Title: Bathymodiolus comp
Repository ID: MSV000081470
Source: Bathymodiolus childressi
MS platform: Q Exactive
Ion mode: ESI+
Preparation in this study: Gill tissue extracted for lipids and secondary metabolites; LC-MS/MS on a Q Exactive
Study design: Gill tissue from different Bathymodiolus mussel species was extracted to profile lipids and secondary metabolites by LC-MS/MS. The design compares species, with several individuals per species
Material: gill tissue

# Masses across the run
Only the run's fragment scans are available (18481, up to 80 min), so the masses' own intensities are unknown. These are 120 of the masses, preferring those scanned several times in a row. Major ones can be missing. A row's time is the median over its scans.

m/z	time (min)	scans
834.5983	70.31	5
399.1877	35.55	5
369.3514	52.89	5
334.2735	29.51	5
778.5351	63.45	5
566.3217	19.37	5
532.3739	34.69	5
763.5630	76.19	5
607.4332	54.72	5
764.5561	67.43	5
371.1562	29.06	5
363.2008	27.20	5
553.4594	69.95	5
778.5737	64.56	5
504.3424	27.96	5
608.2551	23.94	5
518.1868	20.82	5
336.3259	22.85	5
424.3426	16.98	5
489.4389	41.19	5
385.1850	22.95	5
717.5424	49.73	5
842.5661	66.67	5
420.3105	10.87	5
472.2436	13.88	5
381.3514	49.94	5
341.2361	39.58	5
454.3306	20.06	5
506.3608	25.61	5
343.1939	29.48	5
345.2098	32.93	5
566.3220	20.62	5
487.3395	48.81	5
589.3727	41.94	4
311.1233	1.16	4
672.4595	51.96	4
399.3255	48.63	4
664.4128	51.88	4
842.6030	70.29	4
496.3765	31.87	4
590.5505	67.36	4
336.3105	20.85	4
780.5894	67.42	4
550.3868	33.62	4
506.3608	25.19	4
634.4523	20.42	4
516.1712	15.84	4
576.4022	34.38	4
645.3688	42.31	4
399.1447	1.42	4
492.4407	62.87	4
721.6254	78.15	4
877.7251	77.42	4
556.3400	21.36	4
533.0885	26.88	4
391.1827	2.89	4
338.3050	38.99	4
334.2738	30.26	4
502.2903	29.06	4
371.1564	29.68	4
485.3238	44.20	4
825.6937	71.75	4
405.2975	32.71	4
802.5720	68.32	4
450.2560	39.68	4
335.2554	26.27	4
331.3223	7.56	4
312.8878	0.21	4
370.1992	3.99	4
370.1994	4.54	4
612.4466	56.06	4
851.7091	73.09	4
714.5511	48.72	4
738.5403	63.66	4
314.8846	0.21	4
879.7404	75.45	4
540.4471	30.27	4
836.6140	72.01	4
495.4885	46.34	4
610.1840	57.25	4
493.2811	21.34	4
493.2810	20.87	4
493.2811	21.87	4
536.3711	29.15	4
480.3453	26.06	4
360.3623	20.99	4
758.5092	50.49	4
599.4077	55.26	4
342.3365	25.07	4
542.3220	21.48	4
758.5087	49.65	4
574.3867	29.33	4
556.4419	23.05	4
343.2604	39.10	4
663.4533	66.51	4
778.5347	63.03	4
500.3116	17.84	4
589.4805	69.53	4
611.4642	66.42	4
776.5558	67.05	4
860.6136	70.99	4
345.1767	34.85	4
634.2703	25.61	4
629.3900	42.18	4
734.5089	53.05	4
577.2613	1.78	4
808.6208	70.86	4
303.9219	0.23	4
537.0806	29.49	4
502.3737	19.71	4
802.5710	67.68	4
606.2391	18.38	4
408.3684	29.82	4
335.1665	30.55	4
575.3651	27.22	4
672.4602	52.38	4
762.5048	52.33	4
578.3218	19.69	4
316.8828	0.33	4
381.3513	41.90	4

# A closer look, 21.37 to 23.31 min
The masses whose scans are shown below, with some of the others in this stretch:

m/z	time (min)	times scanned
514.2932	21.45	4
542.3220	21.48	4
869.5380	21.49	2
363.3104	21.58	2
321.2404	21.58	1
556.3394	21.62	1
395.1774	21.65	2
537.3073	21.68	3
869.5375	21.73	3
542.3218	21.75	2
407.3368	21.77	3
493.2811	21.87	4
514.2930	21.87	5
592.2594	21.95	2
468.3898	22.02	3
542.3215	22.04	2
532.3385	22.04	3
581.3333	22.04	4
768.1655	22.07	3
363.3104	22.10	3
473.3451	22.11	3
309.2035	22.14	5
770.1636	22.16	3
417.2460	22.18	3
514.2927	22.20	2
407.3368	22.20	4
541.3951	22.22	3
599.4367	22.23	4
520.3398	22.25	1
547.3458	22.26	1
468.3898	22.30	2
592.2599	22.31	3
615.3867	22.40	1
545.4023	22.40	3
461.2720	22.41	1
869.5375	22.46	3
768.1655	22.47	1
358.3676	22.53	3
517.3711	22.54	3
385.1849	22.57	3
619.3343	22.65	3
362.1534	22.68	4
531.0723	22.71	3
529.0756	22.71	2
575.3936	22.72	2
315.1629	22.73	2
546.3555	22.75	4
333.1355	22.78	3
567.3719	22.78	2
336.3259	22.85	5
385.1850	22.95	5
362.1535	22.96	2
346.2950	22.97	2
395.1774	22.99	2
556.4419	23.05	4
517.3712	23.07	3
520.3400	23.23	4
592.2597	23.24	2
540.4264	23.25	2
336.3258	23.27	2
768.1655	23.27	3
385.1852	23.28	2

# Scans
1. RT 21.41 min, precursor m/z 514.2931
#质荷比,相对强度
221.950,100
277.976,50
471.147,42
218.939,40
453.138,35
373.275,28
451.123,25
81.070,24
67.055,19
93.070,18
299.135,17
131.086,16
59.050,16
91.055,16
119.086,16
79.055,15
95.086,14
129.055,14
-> Ion formula probably C26H45NO7P+.

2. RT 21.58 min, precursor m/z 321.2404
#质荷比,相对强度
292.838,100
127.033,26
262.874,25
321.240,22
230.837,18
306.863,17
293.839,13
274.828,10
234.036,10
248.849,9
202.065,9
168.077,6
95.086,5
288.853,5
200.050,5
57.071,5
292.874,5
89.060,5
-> Ion formula probably C18H34NaO3+. The call may need more than this one scan. Much of the strong signal is not assigned to this ion.

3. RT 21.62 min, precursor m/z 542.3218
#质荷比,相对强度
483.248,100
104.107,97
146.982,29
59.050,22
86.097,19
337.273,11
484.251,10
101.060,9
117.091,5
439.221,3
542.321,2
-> Ion C26H50NNaO7P+, likely [M+Na]+ of C26H50NO7P; structure open. Estimated probability 0.97. Likely class: Glycerophospholipids.
Peaks: 542.321 C26H50NNaO7P+ precursor; 483.248 C23H41NaO7P+ (loss of C3H9N); 337.273 C19H38NaO3+; 146.982 C2H5NaO4P+; 117.091 C6H13O2+; 104.107 C5H14NO+; 101.060 C5H9O2+; 86.097 C5H12N+; 59.050 C3H7O+

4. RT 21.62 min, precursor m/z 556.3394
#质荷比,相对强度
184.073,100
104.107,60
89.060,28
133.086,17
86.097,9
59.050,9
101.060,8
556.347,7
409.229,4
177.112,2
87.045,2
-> Lipid: LPC 21:5 (C29H50NO7P, [M+H]+). Double-bond position and branching are not determined.
Peaks: 556.347 C29H51NO7P+ precursor; 184.073 C5H15NO4P+; 104.107 C5H14NO+; 101.060 C5H9O2+; 86.097 C5H12N+; 59.050 C3H7O+

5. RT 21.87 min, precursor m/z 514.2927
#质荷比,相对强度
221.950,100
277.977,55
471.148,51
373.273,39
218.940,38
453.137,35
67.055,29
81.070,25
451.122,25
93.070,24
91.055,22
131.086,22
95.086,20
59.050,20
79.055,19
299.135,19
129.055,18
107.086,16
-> Fragments are those of a lysophosphatidylethanolamine. Mass fits LPE 21:5, C26H44NO7P, as [M+H]+.
Peaks: 131.086 C10H11+; 129.055 C6H9O3+; 107.086 C8H11+; 95.086 C7H11+; 93.070 C7H9+; 91.055 C7H7+; 81.070 C6H9+; 79.055 C6H7+; 67.055 C5H7+; 59.050 C3H7O+

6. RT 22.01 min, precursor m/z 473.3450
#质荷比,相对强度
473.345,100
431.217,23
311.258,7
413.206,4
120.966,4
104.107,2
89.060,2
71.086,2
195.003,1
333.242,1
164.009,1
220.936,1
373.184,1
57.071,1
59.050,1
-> The ion is C24H50NaO7+. Another ion of the same compound would help confirm this.

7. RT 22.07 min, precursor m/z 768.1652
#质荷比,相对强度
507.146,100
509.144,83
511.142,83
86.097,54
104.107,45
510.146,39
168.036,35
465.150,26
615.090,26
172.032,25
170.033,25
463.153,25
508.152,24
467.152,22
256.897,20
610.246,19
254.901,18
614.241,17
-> Small ions: 104.107 C5H14NO+, 86.097 C5H12N+. Possible markers: 104.107 (choline), 86.097 (leucine or isoleucine immonium). Formula: undetermined. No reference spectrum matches.

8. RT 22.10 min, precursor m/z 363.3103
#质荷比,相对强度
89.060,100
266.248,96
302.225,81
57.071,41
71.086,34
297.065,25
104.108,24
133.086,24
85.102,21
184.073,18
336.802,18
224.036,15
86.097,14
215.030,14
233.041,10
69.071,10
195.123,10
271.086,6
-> Small ions: 104.108 C5H14NO+, 89.060 C4H9O2+, 86.097 C5H12N+, 85.102 C6H13+, 71.086 C5H11+, 69.071 C5H9+. Possible markers: 104.108 (choline), 89.060 (polyethylene glycol unit). Formula: undetermined. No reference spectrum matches.

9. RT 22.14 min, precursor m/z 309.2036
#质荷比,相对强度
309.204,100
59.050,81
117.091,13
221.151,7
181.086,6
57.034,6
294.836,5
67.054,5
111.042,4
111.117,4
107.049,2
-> Tentatively 2,2,4-Trimethyl-1,3-pentadienol diisobutyrate, CC(C)C(=O)OCC(C)(C)C(OC(=O)C(C)C)C(C)C (C16H30O4, [M+Na]+). Estimated probability 0.52.
Structure candidates for C16H30O4 [M+Na]+, most likely first: 2,2,4-Trimethyl-1,3-pentadienol diisobutyrate, CC(C)C(=O)OCC(C)(C)C(OC(=O)C(C)C)C(C)C 0.52; none of these 0.48
Peaks: 309.204 C16H30NaO4+ precursor; 221.151 C12H22NaO2+ (loss of C4H8O2); 117.091 C6H13O2+; 111.117 C8H15+; 111.042 C4H8NaO2+; 67.054 C5H7+; 59.050 C3H7O+; 57.034 C3H5O+

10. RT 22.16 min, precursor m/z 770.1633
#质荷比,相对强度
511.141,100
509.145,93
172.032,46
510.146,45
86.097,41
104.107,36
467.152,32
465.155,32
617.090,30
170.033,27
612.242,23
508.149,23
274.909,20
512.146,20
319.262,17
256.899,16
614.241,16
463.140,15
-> Small ions: 104.107 C5H14NO+, 86.097 C5H12N+. Possible markers: 104.107 (choline), 86.097 (leucine or isoleucine immonium). Formula: undetermined. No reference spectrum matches.

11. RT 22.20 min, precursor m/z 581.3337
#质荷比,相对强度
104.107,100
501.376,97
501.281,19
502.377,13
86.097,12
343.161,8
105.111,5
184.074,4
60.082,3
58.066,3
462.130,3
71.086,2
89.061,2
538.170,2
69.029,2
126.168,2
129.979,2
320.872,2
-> Small ions: 104.107 C5H14NO+, 86.097 C5H12N+. Possible markers: 104.107 (choline). Formula: undetermined. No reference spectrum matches.

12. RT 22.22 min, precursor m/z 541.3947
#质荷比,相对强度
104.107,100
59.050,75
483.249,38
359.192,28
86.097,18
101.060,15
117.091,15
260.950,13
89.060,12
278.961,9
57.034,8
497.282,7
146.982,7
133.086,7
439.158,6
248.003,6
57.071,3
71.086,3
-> Small ions: 133.086 C6H13O3+, 117.091 C6H13O2+, 104.107 C5H14NO+, 101.060 C5H9O2+, 89.060 C4H9O2+, 86.097 C5H12N+. Possible markers: 104.107 (choline), 86.097 (leucine or isoleucine immonium). Formula: undetermined. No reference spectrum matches.

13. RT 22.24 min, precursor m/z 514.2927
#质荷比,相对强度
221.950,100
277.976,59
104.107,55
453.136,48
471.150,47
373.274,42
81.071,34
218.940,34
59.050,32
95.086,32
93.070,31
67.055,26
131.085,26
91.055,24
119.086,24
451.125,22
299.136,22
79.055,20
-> Ion formula probably C26H45NO7P+. Estimated probability 0.55.
Peaks: 131.085 C10H11+; 119.086 C9H11+; 104.107 C5H14NO+; 95.086 C7H11+; 93.070 C7H9+; 91.055 C7H7+; 81.071 C6H9+; 79.055 C6H7+; 67.055 C5H7+; 59.050 C3H7O+

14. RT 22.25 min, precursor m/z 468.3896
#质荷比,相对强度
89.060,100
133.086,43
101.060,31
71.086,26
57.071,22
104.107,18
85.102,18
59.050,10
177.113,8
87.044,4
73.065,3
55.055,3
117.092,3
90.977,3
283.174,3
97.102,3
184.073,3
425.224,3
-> [M+NH4]+ of C24H50O7; a weak lead is Hexaethylene glycol monododecyl ether, CCCCCCCCCCCCOCCOCCOCCOCCOCCOCCO or something close to it. Estimated probability 0.53. Likely class: Organooxygen compounds.
Peaks: 101.060 C5H9O2+; 87.044 C4H7O2+; 85.102 C6H13+; 71.086 C5H11+; 59.050 C3H7O+; 57.071 C4H9+

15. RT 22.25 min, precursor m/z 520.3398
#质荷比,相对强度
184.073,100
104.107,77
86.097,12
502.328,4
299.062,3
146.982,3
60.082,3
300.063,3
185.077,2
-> Ion C26H51NO7P+, likely [M+H]+ of C26H50NO7P; structure open. Estimated probability 0.95. Likely class: Glycerophospholipids.
Peaks: 184.073 C5H15NO4P+; 104.107 C5H14NO+; 86.097 C5H12N+

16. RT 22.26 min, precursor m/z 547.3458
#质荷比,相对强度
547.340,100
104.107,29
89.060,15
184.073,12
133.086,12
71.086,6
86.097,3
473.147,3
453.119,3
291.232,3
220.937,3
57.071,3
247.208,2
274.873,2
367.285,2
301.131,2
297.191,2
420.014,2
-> Small ions: 133.086 C6H13O3+, 104.107 C5H14NO+, 89.060 C4H9O2+, 86.097 C5H12N+, 71.086 C5H11+. Possible markers: 133.086 (polyethylene glycol unit), 104.107 (choline), 89.060 (polyethylene glycol unit). Formula: undetermined. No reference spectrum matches.

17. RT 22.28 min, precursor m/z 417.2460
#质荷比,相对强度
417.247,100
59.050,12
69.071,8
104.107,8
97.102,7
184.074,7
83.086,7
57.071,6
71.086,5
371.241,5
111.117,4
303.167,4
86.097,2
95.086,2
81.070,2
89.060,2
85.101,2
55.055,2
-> Mass differences fit CH2O2 to 371.241. Small ions: 111.117 C8H15+, 104.107 C5H14NO+, 97.102 C7H13+, 95.086 C7H11+, 89.060 C4H9O2+, 86.097 C5H12N+, 85.101 C6H13+, 83.086 C6H11+, 81.070 C6H9+, 71.086 C5H11+, 69.071 C5H9+, 57.071 C4H9+, 55.055 C4H7+. Possible markers: 104.107 (choline), 89.060 (polyethylene glycol unit). Formula: undetermined. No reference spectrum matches.

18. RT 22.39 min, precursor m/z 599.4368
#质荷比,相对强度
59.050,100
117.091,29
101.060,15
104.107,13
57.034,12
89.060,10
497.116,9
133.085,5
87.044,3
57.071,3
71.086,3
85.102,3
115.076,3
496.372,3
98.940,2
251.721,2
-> [M+H]+ of C30H62O11; a weak lead is CC(O)COC(C)COC(C)COC(C)COC(C)COCC(C)OCC(C)OCC(C)OCC(C)OCC(C)O or something close to it. Estimated probability 0.52. Likely class: Organooxygen compounds.
Peaks: 117.091 C6H13O2+; 101.060 C5H9O2+; 89.060 C4H9O2+; 59.050 C3H7O+; 57.034 C3H5O+

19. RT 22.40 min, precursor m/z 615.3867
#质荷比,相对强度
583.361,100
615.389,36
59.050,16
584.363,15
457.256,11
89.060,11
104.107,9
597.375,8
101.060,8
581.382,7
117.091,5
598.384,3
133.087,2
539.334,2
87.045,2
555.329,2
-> Ion formula probably C34H56NaO8+. Estimated probability 0.58.
Peaks: 615.389 C34H56NaO8+ precursor; 583.361 C33H52NaO7+ (loss of CH4O); 457.256 C25H38NaO6+; 117.091 C6H13O2+; 101.060 C5H9O2+; 59.050 C3H7O+

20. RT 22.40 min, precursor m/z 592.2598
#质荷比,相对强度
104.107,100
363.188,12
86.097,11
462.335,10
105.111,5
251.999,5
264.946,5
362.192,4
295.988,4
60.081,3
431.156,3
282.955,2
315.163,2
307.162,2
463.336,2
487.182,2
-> Small ions: 104.107 C5H14NO+, 86.097 C5H12N+. Possible markers: 104.107 (choline). Formula: undetermined. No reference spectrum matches.

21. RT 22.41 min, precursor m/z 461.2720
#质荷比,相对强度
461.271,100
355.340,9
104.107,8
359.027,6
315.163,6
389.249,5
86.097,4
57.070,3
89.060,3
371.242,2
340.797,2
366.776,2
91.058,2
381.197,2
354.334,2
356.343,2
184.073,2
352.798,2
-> Small ions: 104.107 C5H14NO+, 89.060 C4H9O2+, 86.097 C5H12N+, 57.070 C4H9+. Possible markers: 104.107 (choline), 89.060 (polyethylene glycol unit). Formula: undetermined. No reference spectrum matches.

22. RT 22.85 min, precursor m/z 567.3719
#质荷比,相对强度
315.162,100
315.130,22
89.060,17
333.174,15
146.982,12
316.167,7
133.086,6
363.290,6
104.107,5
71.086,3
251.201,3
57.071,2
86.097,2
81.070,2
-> Small ions: 133.086 C6H13O3+, 104.107 C5H14NO+, 89.060 C4H9O2+. Possible markers: 89.060 (polyethylene glycol unit). Formula: undetermined. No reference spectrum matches.

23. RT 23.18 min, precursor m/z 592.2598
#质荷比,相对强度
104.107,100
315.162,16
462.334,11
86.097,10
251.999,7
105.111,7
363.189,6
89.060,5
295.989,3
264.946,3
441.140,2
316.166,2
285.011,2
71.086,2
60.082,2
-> Small ions: 104.107 C5H14NO+, 89.060 C4H9O2+, 86.097 C5H12N+. Possible markers: 104.107 (choline). Formula: undetermined. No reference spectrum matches.

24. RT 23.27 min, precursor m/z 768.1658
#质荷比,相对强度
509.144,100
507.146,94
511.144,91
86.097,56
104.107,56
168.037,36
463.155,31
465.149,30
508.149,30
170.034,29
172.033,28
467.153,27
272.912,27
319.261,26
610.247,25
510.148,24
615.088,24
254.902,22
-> Small ions: 104.107 C5H14NO+, 86.097 C5H12N+. Possible markers: 104.107 (choline), 86.097 (leucine or isoleucine immonium). Formula: undetermined. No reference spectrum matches.

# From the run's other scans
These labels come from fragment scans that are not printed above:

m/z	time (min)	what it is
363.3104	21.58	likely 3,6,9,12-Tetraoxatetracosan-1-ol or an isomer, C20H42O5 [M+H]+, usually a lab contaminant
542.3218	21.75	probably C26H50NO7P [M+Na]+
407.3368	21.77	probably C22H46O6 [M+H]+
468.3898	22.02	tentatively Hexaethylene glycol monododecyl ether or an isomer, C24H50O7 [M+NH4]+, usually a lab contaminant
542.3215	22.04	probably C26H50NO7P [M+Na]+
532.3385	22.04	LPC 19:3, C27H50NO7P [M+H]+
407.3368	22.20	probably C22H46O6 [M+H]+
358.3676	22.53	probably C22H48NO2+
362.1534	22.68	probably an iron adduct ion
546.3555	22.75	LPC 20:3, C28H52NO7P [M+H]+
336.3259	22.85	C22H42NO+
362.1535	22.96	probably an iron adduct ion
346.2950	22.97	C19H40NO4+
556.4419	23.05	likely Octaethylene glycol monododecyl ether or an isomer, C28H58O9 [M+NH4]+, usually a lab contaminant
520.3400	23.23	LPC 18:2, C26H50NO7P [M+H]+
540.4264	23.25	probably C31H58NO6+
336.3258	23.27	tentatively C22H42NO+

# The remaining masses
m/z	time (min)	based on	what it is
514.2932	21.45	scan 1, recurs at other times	tentatively C26H45NO7P+ (perhaps background, or a peak's tail)
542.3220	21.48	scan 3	probably C26H50NO7P [M+Na]+
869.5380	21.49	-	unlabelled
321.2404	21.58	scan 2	tentatively C18H34NaO3+ (the spectrum may be mixed)
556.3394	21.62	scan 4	LPC 21:5, C29H50NO7P [M+H]+
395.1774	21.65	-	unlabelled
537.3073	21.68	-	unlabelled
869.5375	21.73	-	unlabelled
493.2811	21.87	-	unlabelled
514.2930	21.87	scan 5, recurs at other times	LPE 21:5, C26H44NO7P [M+H]+ (perhaps background, or a peak's tail)
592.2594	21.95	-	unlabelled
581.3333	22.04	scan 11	unlabelled
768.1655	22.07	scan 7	unlabelled
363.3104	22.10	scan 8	unlabelled
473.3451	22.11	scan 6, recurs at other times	probably C24H50NaO7+ (perhaps background, or a peak's tail)
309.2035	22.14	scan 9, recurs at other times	tentatively 2,2,4-Trimethyl-1,3-pentadienol diisobutyrate, C16H30O4 [M+Na]+, usually a lab contaminant (perhaps background, or a peak's tail)
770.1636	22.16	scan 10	unlabelled
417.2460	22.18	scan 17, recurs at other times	unlabelled (perhaps background, or a peak's tail)
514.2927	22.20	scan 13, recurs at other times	tentatively C26H45NO7P+ (perhaps background, or a peak's tail)
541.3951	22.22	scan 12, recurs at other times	unlabelled (perhaps background, or a peak's tail)
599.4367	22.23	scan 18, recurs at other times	tentatively CC(O)COC(C)COC(C)COC(C)COC(C)COCC(C)OCC(C)OCC(C)OCC(C)OCC(C)O or an isomer, C30H62O11 [M+H]+, usually a lab contaminant (perhaps background, or a peak's tail)
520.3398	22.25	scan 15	probably C26H50NO7P [M+H]+
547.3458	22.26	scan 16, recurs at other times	unlabelled (perhaps background, or a peak's tail)
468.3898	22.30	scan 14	tentatively Hexaethylene glycol monododecyl ether or an isomer, C24H50O7 [M+NH4]+, usually a lab contaminant
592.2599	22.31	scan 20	unlabelled
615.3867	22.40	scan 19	tentatively C34H56NaO8+
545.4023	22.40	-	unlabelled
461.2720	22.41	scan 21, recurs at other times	unlabelled (perhaps background, or a peak's tail)
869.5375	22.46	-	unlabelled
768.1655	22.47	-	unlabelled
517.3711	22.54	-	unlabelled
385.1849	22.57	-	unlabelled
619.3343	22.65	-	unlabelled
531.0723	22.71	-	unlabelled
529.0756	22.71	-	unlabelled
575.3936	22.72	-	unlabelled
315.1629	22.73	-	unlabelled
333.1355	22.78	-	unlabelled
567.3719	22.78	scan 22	unlabelled
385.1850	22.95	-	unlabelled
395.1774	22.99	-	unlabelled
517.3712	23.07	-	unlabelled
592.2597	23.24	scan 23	unlabelled
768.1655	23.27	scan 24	unlabelled
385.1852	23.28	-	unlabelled